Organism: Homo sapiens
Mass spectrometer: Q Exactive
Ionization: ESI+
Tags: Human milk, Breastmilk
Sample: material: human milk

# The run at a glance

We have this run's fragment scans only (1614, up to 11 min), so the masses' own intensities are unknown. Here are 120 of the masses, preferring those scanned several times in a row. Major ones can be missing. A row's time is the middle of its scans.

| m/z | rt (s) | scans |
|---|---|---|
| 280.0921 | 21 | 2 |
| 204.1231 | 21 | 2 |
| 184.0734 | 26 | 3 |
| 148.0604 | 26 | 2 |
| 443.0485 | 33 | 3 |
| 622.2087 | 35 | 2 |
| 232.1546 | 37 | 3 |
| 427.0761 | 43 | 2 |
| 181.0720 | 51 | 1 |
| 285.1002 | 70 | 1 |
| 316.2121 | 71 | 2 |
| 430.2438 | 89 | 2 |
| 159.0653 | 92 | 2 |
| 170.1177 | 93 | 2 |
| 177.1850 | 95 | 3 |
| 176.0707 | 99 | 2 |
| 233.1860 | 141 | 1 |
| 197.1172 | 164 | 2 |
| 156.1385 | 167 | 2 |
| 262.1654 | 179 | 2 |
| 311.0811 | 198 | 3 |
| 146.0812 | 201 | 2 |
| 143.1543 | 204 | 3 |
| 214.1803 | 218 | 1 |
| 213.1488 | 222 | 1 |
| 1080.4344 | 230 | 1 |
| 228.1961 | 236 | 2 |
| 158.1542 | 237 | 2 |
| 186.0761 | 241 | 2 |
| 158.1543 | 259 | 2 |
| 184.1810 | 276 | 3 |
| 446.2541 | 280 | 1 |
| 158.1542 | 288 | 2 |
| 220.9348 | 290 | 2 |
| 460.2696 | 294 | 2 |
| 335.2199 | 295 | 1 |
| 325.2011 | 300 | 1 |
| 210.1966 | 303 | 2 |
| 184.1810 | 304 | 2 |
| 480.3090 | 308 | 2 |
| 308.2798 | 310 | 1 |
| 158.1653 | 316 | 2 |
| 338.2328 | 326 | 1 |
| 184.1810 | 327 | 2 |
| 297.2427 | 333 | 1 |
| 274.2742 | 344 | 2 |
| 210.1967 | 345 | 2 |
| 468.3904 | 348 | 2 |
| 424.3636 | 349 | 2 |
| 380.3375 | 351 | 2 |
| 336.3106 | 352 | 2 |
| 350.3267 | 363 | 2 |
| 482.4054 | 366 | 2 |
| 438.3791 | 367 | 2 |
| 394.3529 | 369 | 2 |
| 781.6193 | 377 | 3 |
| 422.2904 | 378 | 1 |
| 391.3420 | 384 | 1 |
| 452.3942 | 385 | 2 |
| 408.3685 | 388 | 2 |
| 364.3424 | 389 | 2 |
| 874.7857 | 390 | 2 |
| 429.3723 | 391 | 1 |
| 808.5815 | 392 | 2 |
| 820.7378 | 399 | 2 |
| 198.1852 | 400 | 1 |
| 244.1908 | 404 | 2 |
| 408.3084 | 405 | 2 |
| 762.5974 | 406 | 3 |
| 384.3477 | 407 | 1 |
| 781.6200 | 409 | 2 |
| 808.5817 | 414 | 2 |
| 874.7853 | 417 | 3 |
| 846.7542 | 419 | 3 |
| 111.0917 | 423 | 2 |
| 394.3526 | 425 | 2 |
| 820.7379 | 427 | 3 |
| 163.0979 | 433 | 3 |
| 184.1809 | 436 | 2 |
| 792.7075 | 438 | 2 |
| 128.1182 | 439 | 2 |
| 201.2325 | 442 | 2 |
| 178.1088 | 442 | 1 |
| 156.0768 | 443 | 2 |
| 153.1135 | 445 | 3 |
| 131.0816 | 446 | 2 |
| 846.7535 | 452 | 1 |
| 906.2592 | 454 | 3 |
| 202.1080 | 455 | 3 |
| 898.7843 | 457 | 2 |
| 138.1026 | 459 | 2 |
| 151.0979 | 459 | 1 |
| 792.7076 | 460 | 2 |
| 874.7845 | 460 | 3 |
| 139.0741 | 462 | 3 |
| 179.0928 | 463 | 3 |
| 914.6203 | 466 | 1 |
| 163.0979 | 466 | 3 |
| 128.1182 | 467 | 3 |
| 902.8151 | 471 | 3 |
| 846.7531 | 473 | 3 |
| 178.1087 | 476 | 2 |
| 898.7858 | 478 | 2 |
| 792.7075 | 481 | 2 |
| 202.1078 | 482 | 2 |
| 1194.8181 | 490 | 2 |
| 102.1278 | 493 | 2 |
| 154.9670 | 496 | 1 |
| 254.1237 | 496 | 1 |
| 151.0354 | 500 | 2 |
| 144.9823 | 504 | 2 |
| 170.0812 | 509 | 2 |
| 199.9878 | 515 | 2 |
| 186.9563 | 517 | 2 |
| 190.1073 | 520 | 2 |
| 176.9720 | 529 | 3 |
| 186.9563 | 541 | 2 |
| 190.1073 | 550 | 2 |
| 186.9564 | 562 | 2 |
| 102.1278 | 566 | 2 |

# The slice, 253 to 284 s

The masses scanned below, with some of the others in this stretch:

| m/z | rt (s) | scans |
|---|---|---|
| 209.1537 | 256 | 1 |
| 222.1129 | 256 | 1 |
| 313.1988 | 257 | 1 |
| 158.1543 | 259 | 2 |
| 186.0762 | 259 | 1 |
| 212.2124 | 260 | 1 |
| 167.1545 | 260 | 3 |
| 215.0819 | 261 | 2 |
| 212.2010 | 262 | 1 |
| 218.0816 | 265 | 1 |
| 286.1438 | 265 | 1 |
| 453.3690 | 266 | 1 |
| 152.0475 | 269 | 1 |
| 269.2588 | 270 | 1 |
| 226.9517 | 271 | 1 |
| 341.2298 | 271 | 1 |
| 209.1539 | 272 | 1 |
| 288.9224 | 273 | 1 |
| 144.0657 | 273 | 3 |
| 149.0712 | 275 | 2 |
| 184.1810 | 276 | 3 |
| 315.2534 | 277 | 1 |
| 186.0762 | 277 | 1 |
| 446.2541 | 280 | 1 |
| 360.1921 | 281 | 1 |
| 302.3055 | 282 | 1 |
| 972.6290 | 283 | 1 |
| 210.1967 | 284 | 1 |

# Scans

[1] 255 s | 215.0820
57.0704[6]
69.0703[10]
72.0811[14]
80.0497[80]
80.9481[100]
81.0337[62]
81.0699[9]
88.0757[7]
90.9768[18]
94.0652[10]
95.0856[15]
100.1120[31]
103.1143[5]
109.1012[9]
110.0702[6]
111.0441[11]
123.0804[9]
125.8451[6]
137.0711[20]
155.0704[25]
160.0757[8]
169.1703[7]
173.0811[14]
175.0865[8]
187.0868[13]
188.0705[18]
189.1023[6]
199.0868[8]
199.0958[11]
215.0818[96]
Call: Composition C12H11N2O2+; not identified further. This scan alone may not settle the call.

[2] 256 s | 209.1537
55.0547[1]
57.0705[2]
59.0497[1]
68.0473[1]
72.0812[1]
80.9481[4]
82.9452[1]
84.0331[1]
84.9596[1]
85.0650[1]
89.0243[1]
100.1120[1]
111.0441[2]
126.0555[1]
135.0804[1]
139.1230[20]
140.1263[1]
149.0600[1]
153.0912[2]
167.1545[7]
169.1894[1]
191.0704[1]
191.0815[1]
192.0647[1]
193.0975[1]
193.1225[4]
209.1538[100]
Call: Ion formula probably C13H21O2+.

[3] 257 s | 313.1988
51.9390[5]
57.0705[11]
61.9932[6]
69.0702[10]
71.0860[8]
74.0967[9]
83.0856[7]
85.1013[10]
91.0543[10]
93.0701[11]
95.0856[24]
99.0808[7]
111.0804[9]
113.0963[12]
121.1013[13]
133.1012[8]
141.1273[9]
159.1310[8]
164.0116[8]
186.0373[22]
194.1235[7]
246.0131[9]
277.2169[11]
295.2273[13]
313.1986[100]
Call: By mass alone: 141.1273 C9H17O+, 133.1012 C10H13+, 121.1013 C9H13+, 113.0963 C7H13O+, 111.0804 C7H11O+, 99.0808 C6H11O+, 95.0856 C7H11+, 93.0701 C7H9+, 91.0543 C7H7+, 85.1013 C6H13+, 83.0856 C6H11+, 74.0967 C4H12N+, 71.0860 C5H11+, 69.0702 C5H9+. Often a marker: 91.0543 (benzyl or tropylium); isomers are possible.

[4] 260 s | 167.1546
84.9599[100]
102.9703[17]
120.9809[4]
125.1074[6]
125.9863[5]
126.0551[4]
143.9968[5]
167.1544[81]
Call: Ion formula probably C10H19N2+. The call may need more than this one scan. Much of the strong signal is not assigned to this ion.

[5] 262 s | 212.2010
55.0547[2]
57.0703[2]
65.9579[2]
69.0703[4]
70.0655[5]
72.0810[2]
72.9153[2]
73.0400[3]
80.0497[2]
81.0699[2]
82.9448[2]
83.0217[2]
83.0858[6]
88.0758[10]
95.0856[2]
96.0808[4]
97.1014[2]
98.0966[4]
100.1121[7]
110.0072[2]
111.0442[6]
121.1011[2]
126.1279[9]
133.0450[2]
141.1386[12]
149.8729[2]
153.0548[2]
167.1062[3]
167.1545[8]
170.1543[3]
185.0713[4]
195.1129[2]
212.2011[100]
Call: Ion formula probably C13H26NO+. Confidence 0.90.
Fragment ions: 55.0547 C4H7+ (C9H19NO lost) | 57.0703 C4H9+ (C9H17NO lost) | 69.0703 C5H9+ (C8H17NO lost) | 70.0655 C4H8N+ (C9H18O lost) | 72.0810 C4H10N+ (C9H16O lost) | 80.0497 C5H6N+ | 81.0699 C6H9+ (C7H17NO lost) | 83.0858 C6H11+ (C7H15NO lost) | 88.0758 C4H10NO+ (C9H16 lost) | 95.0856 C7H11+ (C6H15NO lost) | 96.0808 C6H10N+ (C7H16O lost) | 97.1014 C7H13+ (C6H13NO lost) | 98.0966 C6H12N+ (C7H14O lost) | 100.1121 C6H14N+ (C7H12O lost) | 126.1279 C8H16N+ (C5H10O lost) | 170.1543 C10H20NO+ (C3H6 lost) | 212.2011 C13H26NO+ precursor

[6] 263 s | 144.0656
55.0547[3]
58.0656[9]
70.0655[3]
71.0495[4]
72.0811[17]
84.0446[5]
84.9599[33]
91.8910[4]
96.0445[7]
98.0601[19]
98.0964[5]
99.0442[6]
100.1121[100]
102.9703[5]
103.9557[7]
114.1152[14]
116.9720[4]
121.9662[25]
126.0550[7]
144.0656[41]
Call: Composition C6H10NO3+; not identified further. Another ion of the same compound would help confirm this. Much of the strong signal is not assigned to this ion.

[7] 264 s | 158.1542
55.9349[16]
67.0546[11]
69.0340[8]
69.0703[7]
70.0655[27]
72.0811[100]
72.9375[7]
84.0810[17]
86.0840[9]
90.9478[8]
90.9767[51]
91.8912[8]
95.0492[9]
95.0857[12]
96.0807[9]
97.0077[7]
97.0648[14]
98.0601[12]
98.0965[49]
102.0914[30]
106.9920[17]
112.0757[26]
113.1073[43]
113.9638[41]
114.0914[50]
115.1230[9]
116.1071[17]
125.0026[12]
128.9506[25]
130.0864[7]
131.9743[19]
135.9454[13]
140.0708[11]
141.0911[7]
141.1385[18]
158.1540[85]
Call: Ion C9H20NO+, likely [M+H]+ of C9H19NO; structure open.

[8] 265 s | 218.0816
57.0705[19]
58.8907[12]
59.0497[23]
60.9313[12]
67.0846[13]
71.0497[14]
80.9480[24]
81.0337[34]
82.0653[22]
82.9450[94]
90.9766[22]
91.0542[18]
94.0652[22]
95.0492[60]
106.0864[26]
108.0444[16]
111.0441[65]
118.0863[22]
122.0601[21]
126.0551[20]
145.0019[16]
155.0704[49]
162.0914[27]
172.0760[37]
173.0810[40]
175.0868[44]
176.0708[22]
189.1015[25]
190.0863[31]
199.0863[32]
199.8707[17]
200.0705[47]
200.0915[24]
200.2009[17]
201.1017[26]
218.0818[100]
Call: Ion formula probably C12H12NO3+. This scan alone may not settle the call.

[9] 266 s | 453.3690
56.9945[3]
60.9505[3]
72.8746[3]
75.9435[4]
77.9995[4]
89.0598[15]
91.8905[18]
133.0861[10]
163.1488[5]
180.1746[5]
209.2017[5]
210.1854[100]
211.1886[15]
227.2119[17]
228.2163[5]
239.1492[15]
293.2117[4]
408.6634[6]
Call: By mass alone: 133.0861 C6H13O3+, 89.0598 C4H9O2+. Formula candidates: C26H49N2O4+, score 0.42.

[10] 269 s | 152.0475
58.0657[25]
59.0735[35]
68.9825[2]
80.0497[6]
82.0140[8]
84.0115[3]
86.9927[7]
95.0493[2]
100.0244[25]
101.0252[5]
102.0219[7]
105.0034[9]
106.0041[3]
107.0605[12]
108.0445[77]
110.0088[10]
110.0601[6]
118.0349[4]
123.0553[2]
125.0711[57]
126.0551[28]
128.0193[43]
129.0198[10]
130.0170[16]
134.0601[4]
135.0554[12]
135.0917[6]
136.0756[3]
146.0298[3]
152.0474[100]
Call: By mass alone: 108.0445 C6H6NO+, 80.0497 C5H6N+.

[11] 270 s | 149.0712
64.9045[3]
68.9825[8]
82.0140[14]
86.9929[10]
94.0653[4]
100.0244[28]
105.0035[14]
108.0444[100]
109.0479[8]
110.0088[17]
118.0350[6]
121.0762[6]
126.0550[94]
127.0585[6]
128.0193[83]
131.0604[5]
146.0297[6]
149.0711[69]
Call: Composition C8H9N2O+; not identified further. Much of the strong signal is not assigned to this ion.

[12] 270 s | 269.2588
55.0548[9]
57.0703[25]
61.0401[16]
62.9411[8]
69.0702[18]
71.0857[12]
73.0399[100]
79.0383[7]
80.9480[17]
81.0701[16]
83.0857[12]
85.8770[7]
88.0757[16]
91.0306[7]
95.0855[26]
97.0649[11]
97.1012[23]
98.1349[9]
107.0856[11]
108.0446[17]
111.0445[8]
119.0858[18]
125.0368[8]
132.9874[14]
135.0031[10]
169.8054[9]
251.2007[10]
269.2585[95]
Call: Ion C16H33N2O+, likely [M+H]+ of C16H32N2O; structure open. Confidence 0.70.
Fragment ions: 55.0548 C4H7+ | 57.0703 C4H9+ | 69.0702 C5H9+ | 71.0857 C5H11+ (C11H22N2O lost) | 73.0399 C2H5N2O+ (C14H28 lost) | 81.0701 C6H9+ (C10H24N2O lost) | 83.0857 C6H11+ (C10H22N2O lost) | 88.0757 C4H10NO+ (C12H23N lost) | 95.0855 C7H11+ (C9H22N2O lost) | 97.0649 C6H9O+ (C10H24N2 lost) | 97.1012 C7H13+ (C9H20N2O lost) | 107.0856 C8H11+ | 119.0858 C9H11+ | 269.2585 C16H33N2O+ precursor

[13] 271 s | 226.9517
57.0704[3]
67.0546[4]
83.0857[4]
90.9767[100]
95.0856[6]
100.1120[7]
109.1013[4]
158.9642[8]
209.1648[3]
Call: Likely salt cluster ion. Confidence 0.97.

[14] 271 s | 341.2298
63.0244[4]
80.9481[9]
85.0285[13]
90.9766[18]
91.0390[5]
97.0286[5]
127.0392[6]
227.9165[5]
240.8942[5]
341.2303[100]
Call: By mass alone: 127.0392 C6H7O3+, 97.0286 C5H5O2+, 91.0390 C3H7O3+, 85.0285 C4H5O2+.

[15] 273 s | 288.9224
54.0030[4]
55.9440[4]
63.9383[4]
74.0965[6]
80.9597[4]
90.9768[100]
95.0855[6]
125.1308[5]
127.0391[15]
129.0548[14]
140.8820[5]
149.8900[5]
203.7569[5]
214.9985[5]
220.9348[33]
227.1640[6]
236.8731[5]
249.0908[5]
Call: Likely inorganic or metal-containing ion. Confidence 0.80.

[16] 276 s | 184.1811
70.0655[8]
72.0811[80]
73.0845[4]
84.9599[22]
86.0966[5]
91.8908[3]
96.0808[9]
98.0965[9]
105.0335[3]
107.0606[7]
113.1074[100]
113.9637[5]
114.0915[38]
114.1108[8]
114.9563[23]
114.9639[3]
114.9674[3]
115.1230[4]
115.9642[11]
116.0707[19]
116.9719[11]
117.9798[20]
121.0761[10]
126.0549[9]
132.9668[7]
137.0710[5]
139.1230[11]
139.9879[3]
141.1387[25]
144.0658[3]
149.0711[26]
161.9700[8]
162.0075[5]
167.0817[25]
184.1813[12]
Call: Ion formula probably C10H22N3+. Confidence 0.56.
Possible structures for C10H23N3O [M+H-H2O]+ (probability): 0.10 N-[4-(4-aminobutylamino)butyl]acetamide, CC(=O)NCCCCNCCCCN | 0.90 not listed
Fragment ions: 70.0655 C4H8N+ (C6H14N2 lost) | 72.0811 C4H10N+ (C6H12N2 lost) | 86.0966 C5H12N+ (C5H10N2 lost) | 96.0808 C6H10N+ (C4H12N2 lost) | 98.0965 C6H12N+ (C4H10N2 lost) | 113.1074 C6H13N2+ (C4H9N lost) | 139.1230 C8H15N2+ (C2H7N lost) | 141.1387 C8H17N2+ (C2H5N lost) | 184.1813 C10H22N3+ precursor

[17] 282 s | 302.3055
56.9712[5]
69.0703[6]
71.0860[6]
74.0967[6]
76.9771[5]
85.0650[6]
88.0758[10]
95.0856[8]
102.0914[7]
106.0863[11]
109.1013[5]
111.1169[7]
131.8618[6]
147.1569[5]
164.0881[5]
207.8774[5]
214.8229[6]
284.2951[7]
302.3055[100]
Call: Composition C18H40NO2+; not identified further. Confidence 0.99.
Fragment ions: 69.0703 C5H9+ | 71.0860 C5H11+ | 74.0967 C4H12N+ | 85.0650 C5H9O+ | 88.0758 C4H10NO+ | 95.0856 C7H11+ | 102.0914 C5H12NO+ | 106.0863 C4H12NO2+ (C14H28 lost) | 109.1013 C8H13+ | 111.1169 C8H15+ | 284.2951 C18H38NO+ (H2O lost) | 302.3055 C18H40NO2+ precursor

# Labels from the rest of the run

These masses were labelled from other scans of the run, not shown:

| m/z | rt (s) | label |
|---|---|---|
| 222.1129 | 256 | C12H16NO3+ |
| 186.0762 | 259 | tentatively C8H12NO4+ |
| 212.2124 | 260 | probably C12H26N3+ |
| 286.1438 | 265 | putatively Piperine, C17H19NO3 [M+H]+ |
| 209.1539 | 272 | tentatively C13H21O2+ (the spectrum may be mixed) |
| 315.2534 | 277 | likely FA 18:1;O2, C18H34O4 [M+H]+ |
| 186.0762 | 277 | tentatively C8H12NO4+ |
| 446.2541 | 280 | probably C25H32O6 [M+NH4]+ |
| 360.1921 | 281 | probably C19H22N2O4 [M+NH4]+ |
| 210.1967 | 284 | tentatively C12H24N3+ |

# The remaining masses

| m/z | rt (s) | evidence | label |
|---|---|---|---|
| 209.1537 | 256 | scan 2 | tentatively C13H21O2+ |
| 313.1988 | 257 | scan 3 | unlabelled |
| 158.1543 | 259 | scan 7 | probably C9H19NO [M+H]+ |
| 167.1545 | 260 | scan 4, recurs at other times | tentatively C10H19N2+ (the spectrum may be mixed) (perhaps background, or a peak's tail) |
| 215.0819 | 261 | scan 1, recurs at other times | probably C12H11N2O2+ (perhaps background, or a peak's tail) |
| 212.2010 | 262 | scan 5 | tentatively C13H26NO+ |
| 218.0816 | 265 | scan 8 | tentatively C12H12NO3+ |
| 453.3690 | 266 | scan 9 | unlabelled |
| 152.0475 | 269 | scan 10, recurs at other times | unlabelled (perhaps background, or a peak's tail) |
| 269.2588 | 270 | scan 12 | probably C16H32N2O [M+H]+ |
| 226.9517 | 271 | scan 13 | probably a salt cluster ion |
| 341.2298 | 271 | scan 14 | unlabelled |
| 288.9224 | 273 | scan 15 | probably an inorganic or metal-containing ion |
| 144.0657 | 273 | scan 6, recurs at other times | probably C6H10NO3+ (the spectrum may be mixed) (perhaps background, or a peak's tail) |
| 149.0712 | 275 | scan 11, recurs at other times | probably C8H9N2O+ (the spectrum may be mixed) (perhaps background, or a peak's tail) |
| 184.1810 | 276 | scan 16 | tentatively C10H22N3+ |
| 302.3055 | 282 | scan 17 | C18H40NO2+ |
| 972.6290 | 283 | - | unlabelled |